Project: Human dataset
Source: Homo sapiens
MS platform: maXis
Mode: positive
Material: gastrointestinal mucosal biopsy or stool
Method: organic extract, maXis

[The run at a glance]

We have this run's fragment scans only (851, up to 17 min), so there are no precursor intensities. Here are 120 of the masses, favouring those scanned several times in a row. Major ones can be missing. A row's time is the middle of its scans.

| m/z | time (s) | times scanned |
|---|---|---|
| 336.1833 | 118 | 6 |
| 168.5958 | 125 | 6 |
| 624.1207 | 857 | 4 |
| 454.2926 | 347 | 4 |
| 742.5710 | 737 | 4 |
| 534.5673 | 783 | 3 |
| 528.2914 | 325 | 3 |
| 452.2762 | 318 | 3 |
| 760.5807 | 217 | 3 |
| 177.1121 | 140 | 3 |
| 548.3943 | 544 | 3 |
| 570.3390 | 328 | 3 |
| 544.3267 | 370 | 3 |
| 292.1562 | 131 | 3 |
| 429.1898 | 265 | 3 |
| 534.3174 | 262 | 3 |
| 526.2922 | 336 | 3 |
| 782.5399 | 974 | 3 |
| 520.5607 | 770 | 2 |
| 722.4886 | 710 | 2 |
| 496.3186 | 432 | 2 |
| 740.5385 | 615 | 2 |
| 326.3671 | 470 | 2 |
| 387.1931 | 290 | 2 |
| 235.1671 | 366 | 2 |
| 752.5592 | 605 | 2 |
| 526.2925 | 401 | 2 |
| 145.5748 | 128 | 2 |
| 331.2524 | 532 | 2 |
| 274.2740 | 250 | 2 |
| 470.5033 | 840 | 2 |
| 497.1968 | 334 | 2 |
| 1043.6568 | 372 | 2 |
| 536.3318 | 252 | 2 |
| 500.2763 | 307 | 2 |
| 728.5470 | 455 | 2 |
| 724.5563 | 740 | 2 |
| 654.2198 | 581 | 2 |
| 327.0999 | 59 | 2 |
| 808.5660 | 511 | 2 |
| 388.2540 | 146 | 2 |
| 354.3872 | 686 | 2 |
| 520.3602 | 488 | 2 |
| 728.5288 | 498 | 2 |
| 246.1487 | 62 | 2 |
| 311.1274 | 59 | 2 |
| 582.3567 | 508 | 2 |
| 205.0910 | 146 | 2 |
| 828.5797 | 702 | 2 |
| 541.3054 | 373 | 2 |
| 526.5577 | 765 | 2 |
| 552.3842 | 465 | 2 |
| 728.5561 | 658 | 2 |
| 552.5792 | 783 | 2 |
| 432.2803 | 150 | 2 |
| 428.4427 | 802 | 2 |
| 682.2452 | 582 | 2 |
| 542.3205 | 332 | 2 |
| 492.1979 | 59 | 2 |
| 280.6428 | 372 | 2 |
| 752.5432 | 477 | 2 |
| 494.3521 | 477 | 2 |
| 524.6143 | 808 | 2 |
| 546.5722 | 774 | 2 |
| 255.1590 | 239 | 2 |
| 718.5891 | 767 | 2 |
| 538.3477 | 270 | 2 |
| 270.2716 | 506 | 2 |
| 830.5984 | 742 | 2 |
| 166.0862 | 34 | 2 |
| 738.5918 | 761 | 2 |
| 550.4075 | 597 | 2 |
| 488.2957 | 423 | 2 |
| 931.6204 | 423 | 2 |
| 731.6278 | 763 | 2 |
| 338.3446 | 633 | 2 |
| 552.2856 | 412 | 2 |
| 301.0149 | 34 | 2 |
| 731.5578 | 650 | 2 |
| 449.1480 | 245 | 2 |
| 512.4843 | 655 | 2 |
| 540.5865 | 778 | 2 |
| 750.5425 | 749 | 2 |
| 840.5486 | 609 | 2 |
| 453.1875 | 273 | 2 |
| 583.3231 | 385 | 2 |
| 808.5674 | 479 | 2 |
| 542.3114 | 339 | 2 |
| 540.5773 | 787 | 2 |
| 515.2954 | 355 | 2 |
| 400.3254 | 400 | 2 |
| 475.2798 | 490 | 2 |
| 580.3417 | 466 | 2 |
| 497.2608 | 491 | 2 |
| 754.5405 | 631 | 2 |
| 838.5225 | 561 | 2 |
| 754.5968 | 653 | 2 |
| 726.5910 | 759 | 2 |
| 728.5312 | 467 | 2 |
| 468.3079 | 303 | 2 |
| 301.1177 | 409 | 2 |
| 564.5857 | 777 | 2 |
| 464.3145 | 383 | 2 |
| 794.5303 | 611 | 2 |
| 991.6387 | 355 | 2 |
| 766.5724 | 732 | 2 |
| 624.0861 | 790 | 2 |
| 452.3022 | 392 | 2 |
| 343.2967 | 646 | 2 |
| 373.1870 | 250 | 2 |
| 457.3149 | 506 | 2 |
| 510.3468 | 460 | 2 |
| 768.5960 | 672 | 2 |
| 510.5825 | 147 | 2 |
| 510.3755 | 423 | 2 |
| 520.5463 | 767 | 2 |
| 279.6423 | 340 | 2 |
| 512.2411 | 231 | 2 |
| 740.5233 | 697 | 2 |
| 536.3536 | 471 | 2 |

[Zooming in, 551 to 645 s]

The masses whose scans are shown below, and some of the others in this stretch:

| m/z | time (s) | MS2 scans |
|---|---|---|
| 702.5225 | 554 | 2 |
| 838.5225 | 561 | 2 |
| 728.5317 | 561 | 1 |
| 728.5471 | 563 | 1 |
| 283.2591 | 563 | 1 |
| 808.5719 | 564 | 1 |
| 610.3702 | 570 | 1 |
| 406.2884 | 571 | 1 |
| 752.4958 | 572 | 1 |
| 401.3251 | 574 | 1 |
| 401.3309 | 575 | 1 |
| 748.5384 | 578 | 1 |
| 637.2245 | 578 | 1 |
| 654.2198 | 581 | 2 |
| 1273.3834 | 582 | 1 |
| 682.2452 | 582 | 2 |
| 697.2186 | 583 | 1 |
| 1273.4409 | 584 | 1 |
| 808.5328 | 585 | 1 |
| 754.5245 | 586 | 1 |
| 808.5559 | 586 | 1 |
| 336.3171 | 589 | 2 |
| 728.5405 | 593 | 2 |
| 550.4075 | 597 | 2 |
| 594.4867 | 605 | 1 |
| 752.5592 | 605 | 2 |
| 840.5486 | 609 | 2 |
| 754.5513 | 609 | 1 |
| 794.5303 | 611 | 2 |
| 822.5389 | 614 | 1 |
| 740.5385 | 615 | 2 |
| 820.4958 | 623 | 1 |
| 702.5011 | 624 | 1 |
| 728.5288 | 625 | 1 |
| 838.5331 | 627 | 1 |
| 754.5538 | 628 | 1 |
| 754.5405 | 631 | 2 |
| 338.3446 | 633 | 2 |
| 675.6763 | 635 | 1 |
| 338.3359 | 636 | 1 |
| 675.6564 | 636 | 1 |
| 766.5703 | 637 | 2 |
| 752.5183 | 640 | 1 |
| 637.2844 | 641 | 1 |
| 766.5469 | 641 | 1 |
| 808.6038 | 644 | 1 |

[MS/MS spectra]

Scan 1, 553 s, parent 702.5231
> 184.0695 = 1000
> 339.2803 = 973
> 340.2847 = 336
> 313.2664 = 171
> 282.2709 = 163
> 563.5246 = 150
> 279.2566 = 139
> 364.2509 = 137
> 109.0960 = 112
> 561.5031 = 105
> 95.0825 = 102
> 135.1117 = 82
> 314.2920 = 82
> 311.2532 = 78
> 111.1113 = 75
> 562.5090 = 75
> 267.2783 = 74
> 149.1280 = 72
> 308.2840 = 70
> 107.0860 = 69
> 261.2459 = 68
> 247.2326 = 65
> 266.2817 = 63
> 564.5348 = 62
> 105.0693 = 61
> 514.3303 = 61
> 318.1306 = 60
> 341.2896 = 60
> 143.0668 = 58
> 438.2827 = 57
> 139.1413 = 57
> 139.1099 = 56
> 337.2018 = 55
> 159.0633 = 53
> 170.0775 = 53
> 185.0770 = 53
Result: Neutral losses: C2H8NO4P to 561.5031. Low-mass fragments fit 135.1117 C5H15N2O2+, 107.0860 C8H11+.

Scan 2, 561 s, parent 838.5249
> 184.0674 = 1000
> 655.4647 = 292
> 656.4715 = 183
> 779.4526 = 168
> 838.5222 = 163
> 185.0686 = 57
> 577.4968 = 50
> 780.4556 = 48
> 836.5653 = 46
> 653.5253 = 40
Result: Best ion formula, uncertain: C47H78NNaO8P+. Much of the strong signal is not assigned to this ion.

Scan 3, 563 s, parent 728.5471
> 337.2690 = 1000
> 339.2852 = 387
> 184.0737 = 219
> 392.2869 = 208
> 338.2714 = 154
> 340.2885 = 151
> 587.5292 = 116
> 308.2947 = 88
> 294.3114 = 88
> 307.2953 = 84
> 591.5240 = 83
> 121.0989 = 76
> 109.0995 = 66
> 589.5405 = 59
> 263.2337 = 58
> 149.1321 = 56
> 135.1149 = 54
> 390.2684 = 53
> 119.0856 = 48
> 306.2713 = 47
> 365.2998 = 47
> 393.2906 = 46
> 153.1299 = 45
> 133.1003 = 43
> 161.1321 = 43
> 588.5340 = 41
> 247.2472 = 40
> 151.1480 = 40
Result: Neutral losses: C2H8NO4P to 587.5292. Low-mass fragments fit 149.1321 C11H17+.

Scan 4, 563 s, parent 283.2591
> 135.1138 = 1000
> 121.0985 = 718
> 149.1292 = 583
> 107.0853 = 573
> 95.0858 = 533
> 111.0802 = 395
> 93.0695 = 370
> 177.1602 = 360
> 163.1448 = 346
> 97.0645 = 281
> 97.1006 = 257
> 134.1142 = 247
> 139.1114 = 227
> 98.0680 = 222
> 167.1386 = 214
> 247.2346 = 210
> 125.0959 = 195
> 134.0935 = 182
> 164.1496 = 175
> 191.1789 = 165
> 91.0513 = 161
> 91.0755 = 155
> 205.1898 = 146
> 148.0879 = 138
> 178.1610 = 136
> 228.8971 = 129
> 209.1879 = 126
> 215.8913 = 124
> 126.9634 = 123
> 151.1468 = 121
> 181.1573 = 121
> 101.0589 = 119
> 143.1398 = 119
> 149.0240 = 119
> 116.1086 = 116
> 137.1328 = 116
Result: Low-mass fragments fit 91.0755 C4H11O2+.

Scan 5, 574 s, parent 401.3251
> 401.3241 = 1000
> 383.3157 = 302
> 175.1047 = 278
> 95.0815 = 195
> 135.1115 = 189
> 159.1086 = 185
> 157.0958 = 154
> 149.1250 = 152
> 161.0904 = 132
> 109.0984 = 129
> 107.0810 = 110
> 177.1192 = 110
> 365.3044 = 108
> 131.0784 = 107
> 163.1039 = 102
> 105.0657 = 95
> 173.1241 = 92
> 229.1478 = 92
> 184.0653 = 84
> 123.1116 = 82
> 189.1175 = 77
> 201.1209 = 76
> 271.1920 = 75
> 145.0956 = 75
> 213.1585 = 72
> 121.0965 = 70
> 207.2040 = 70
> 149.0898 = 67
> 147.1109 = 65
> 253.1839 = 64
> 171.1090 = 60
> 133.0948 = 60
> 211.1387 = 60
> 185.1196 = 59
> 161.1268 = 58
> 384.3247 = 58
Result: Neutral losses: H2O to 383.3157, 2 H2O to 365.3044. Low-mass fragments fit 145.0956 C6H13N2O2+, 135.1115 C5H15N2O2+, 121.0965 C4H13N2O2+.

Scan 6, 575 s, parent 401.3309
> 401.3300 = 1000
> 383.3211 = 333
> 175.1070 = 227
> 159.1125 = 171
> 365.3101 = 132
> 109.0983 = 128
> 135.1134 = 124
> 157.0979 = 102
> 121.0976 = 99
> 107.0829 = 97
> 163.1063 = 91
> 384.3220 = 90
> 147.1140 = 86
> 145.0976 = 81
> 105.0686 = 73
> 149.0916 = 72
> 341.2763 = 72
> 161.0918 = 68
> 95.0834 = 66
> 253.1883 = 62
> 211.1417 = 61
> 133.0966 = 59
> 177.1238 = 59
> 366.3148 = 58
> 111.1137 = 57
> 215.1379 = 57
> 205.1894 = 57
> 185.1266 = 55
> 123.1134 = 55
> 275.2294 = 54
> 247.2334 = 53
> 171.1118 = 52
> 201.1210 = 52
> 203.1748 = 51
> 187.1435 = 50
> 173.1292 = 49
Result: Neutral losses: H2O to 383.3211, 2 H2O to 365.3101. Low-mass fragments fit 163.1063 C6H15N2O3+.

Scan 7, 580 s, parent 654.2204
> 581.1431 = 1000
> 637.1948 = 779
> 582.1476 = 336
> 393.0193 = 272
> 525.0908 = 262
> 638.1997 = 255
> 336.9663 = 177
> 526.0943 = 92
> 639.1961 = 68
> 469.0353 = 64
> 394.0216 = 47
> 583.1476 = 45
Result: Neutral losses: NH3 to 637.1948. Ranked ion formulas (unconfirmed): C33H37ClN3O9+ 0.11.

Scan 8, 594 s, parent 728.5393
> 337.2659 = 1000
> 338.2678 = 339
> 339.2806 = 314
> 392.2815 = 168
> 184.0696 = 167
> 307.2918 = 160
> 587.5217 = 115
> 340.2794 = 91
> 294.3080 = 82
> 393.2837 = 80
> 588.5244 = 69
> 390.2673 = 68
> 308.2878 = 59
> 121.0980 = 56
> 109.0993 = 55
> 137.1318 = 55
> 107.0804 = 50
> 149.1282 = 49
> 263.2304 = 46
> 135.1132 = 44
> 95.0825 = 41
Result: Neutral losses: C2H8NO4P to 587.5217. Low-mass fragments fit 107.0804 C3H11N2O2+.

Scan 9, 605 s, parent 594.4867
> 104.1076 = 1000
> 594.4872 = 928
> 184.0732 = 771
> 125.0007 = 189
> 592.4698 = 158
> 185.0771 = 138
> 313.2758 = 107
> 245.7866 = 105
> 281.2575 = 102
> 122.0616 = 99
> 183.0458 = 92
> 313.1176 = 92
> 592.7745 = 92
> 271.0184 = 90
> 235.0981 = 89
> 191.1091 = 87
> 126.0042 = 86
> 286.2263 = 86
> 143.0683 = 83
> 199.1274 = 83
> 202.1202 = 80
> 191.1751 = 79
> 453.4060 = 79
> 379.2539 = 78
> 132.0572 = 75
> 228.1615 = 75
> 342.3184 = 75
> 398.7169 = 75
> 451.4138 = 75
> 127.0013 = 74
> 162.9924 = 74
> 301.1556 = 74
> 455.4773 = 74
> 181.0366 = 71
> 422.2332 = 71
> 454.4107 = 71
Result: A weak lead: LPC O-24:0, C32H68NO6P, [M+H]+. Confidence 0.56.
Assigned peaks:
594.4872: precursor
451.4138: C29H55O3+
301.1556: C15H26O4P+
125.0007: C2H6O4P+
104.1076: C5H14NO+

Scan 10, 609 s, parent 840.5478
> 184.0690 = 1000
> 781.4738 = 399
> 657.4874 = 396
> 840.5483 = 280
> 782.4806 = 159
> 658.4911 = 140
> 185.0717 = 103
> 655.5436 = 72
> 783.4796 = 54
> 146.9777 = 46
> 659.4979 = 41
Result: Best ion formula, uncertain: C47H80NNaO8P+. Confidence 0.51.
Assigned peaks:
840.5483: precursor
781.4738: C44H71NaO8P+ (C3H9N lost)

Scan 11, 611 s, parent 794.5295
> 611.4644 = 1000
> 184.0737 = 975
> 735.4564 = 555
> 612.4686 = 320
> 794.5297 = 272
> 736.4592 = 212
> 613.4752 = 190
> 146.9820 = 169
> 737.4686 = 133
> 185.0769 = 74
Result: Best ion formula, uncertain: C42H78NNaO9P+. A better scan would help confirm this. Confidence 0.72.
Assigned peaks:
794.5297: precursor
737.4686: C39H71NaO9P+ (C3H7N lost)
735.4564: C39H69NaO9P+ (C3H9N lost)
146.9820: C2H5NaO4P+

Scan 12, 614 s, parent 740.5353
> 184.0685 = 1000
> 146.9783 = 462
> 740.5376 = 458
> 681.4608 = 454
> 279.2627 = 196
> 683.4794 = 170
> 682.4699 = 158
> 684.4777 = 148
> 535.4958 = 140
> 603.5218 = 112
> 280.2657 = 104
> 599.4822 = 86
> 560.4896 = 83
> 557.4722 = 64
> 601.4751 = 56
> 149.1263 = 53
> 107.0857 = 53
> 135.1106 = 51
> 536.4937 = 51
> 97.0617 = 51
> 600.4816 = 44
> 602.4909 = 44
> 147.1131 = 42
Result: Neutral losses: C4H8 to 684.4777, C3H9N to 681.4608. Low-mass fragments fit 107.0857 C8H11+.

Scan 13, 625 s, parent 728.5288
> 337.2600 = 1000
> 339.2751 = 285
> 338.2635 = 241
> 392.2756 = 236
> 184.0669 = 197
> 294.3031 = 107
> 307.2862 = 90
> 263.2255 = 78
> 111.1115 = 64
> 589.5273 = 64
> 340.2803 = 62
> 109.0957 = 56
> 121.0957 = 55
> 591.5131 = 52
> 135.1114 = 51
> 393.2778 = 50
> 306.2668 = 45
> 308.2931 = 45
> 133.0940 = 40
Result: Low-mass fragments fit 135.1114 C5H15N2O2+, 121.0957 C4H13N2O2+.

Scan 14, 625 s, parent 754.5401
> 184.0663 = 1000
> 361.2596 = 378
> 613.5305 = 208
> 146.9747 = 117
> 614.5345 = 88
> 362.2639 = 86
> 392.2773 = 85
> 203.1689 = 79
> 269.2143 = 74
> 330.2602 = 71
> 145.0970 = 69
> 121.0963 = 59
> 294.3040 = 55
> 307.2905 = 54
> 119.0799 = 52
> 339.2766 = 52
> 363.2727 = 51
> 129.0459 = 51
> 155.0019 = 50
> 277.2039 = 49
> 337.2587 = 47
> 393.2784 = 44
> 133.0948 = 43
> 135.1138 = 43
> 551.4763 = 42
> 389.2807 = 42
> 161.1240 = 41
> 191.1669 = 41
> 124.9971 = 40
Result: Best ion formula, uncertain: C42H77NO8P+. A better scan would help confirm this.

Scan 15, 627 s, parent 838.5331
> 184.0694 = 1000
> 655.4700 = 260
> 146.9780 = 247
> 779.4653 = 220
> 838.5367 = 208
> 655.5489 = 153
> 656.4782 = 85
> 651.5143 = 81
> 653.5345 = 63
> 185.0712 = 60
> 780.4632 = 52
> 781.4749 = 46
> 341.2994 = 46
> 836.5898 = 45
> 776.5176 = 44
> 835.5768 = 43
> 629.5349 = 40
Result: Best ion formula, uncertain: C49H77NO8P+. This spectrum alone may not be enough to confirm it.

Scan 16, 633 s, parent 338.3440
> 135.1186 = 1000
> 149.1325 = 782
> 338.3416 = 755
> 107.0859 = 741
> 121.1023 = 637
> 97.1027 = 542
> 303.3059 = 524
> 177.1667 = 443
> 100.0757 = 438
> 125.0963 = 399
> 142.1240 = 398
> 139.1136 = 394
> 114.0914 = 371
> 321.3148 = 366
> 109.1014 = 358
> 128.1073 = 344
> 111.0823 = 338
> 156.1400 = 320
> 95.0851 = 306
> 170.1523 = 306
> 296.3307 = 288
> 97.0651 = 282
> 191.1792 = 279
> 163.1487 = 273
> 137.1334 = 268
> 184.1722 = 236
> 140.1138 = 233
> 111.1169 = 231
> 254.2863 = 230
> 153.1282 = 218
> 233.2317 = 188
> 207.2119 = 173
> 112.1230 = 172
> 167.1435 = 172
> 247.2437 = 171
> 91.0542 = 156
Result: Best ion formula, uncertain: C22H44NO+. Confidence 0.80.
Assigned peaks:
338.3416: precursor
321.3148: C22H41O+ (NH3 lost)
303.3059: C22H39+ (H2O + NH3 lost)
296.3307: C20H42N+ (C2H2O lost)
207.2119: C15H27+
170.1523: C10H20NO+
167.1435: C11H19O+
163.1487: C12H19+
153.1282: C10H17O+
149.1325: C11H17+
137.1334: C10H17+
128.1073: C7H14NO+
125.0963: C8H13O+
121.1023: C9H13+
114.0914: C6H12NO+
111.1169: C8H15+
109.1014: C8H13+
107.0859: C8H11+
100.0757: C5H10NO+
97.0651: C6H9O+
95.0851: C7H11+
91.0542: C7H7+

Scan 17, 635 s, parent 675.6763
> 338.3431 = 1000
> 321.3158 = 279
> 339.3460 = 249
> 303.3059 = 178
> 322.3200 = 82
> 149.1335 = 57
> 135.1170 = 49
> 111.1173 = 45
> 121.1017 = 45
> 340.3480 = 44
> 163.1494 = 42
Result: The ion is C44H87N2O2+. Confidence 0.99. Likely class: Fatty Acyls.
Assigned peaks:
338.3431: C22H44NO+
321.3158: C22H41O+
303.3059: C22H39+
149.1335: C11H17+
135.1170: C10H15+
121.1017: C9H13+
111.1173: C8H15+

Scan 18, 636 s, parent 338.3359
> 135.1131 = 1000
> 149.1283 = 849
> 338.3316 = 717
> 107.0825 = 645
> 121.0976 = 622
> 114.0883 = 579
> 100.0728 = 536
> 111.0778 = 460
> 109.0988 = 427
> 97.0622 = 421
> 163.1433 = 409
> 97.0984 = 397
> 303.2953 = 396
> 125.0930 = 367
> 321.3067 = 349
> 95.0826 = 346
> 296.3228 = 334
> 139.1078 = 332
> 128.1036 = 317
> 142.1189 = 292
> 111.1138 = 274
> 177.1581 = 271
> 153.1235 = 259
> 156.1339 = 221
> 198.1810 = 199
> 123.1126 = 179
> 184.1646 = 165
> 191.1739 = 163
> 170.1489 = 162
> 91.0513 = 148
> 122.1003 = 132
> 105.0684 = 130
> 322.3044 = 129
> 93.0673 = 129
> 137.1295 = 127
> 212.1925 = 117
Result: No confident match or formula.

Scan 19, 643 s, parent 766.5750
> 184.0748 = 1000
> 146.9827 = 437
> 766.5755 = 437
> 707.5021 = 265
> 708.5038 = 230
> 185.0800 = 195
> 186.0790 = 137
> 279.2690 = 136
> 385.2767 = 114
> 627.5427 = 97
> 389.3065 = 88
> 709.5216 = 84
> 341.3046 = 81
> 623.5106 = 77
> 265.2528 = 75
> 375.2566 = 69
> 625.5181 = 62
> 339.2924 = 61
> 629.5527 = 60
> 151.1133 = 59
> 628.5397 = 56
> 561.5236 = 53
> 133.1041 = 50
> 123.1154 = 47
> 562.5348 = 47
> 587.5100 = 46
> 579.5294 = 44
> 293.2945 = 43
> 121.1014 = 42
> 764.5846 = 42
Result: Best ion formula, uncertain: C44H81NO7P+. Confidence 0.84. Likely class: Glycerophospholipids.
Assigned peaks:
766.5755: precursor
709.5216: C41H74O7P+ (C3H7N lost)
707.5021: C41H72O7P+ (C3H9N lost)
629.5527: C41H73O4+
628.5397: C37H75NO4P+
561.5236: C37H69O3+
389.3065: C25H41O3+
341.3046: C21H41O3+
279.2690: C19H35O+
265.2528: C18H33O+
146.9827: C4H4O4P+
123.1154: C9H15+
121.1014: C9H13+

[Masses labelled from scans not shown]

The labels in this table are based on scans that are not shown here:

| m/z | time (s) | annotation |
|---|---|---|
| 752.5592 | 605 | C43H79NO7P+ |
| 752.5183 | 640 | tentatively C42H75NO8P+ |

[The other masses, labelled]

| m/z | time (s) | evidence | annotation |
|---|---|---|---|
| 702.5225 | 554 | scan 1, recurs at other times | unknown (perhaps background, or a peak's tail) |
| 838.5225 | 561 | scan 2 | tentatively C47H78NNaO8P+ (the spectrum may be mixed) |
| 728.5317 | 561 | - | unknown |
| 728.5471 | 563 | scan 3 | unknown |
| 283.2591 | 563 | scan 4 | unknown |
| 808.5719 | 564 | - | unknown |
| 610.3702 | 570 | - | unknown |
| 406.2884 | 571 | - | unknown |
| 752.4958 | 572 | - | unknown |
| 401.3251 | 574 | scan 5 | unknown |
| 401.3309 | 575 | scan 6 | unknown |
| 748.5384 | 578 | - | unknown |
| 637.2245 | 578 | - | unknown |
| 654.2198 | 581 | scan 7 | unknown |
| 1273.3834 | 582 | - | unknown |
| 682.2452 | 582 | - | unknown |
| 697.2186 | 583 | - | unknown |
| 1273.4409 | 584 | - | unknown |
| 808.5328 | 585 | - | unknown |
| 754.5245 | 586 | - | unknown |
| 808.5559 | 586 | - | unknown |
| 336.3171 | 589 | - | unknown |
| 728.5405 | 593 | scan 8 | unknown |
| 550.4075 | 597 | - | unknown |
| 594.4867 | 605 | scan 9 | tentatively LPC O-24:0, C32H68NO6P [M+H]+ |
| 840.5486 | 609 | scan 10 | tentatively C47H80NNaO8P+ |
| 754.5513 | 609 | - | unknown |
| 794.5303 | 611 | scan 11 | tentatively C42H78NNaO9P+ |
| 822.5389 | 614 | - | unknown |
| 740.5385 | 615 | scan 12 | unknown |
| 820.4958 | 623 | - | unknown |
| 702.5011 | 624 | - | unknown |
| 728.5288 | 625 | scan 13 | unknown |
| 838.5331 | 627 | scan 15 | tentatively C49H77NO8P+ |
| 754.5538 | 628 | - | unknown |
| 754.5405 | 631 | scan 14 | tentatively C42H77NO8P+ |
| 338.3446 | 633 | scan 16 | tentatively C22H44NO+ |
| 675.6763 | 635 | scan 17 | C44H87N2O2+ |
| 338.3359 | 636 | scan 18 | unknown |
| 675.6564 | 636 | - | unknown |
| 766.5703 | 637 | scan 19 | tentatively C44H81NO7P+ |
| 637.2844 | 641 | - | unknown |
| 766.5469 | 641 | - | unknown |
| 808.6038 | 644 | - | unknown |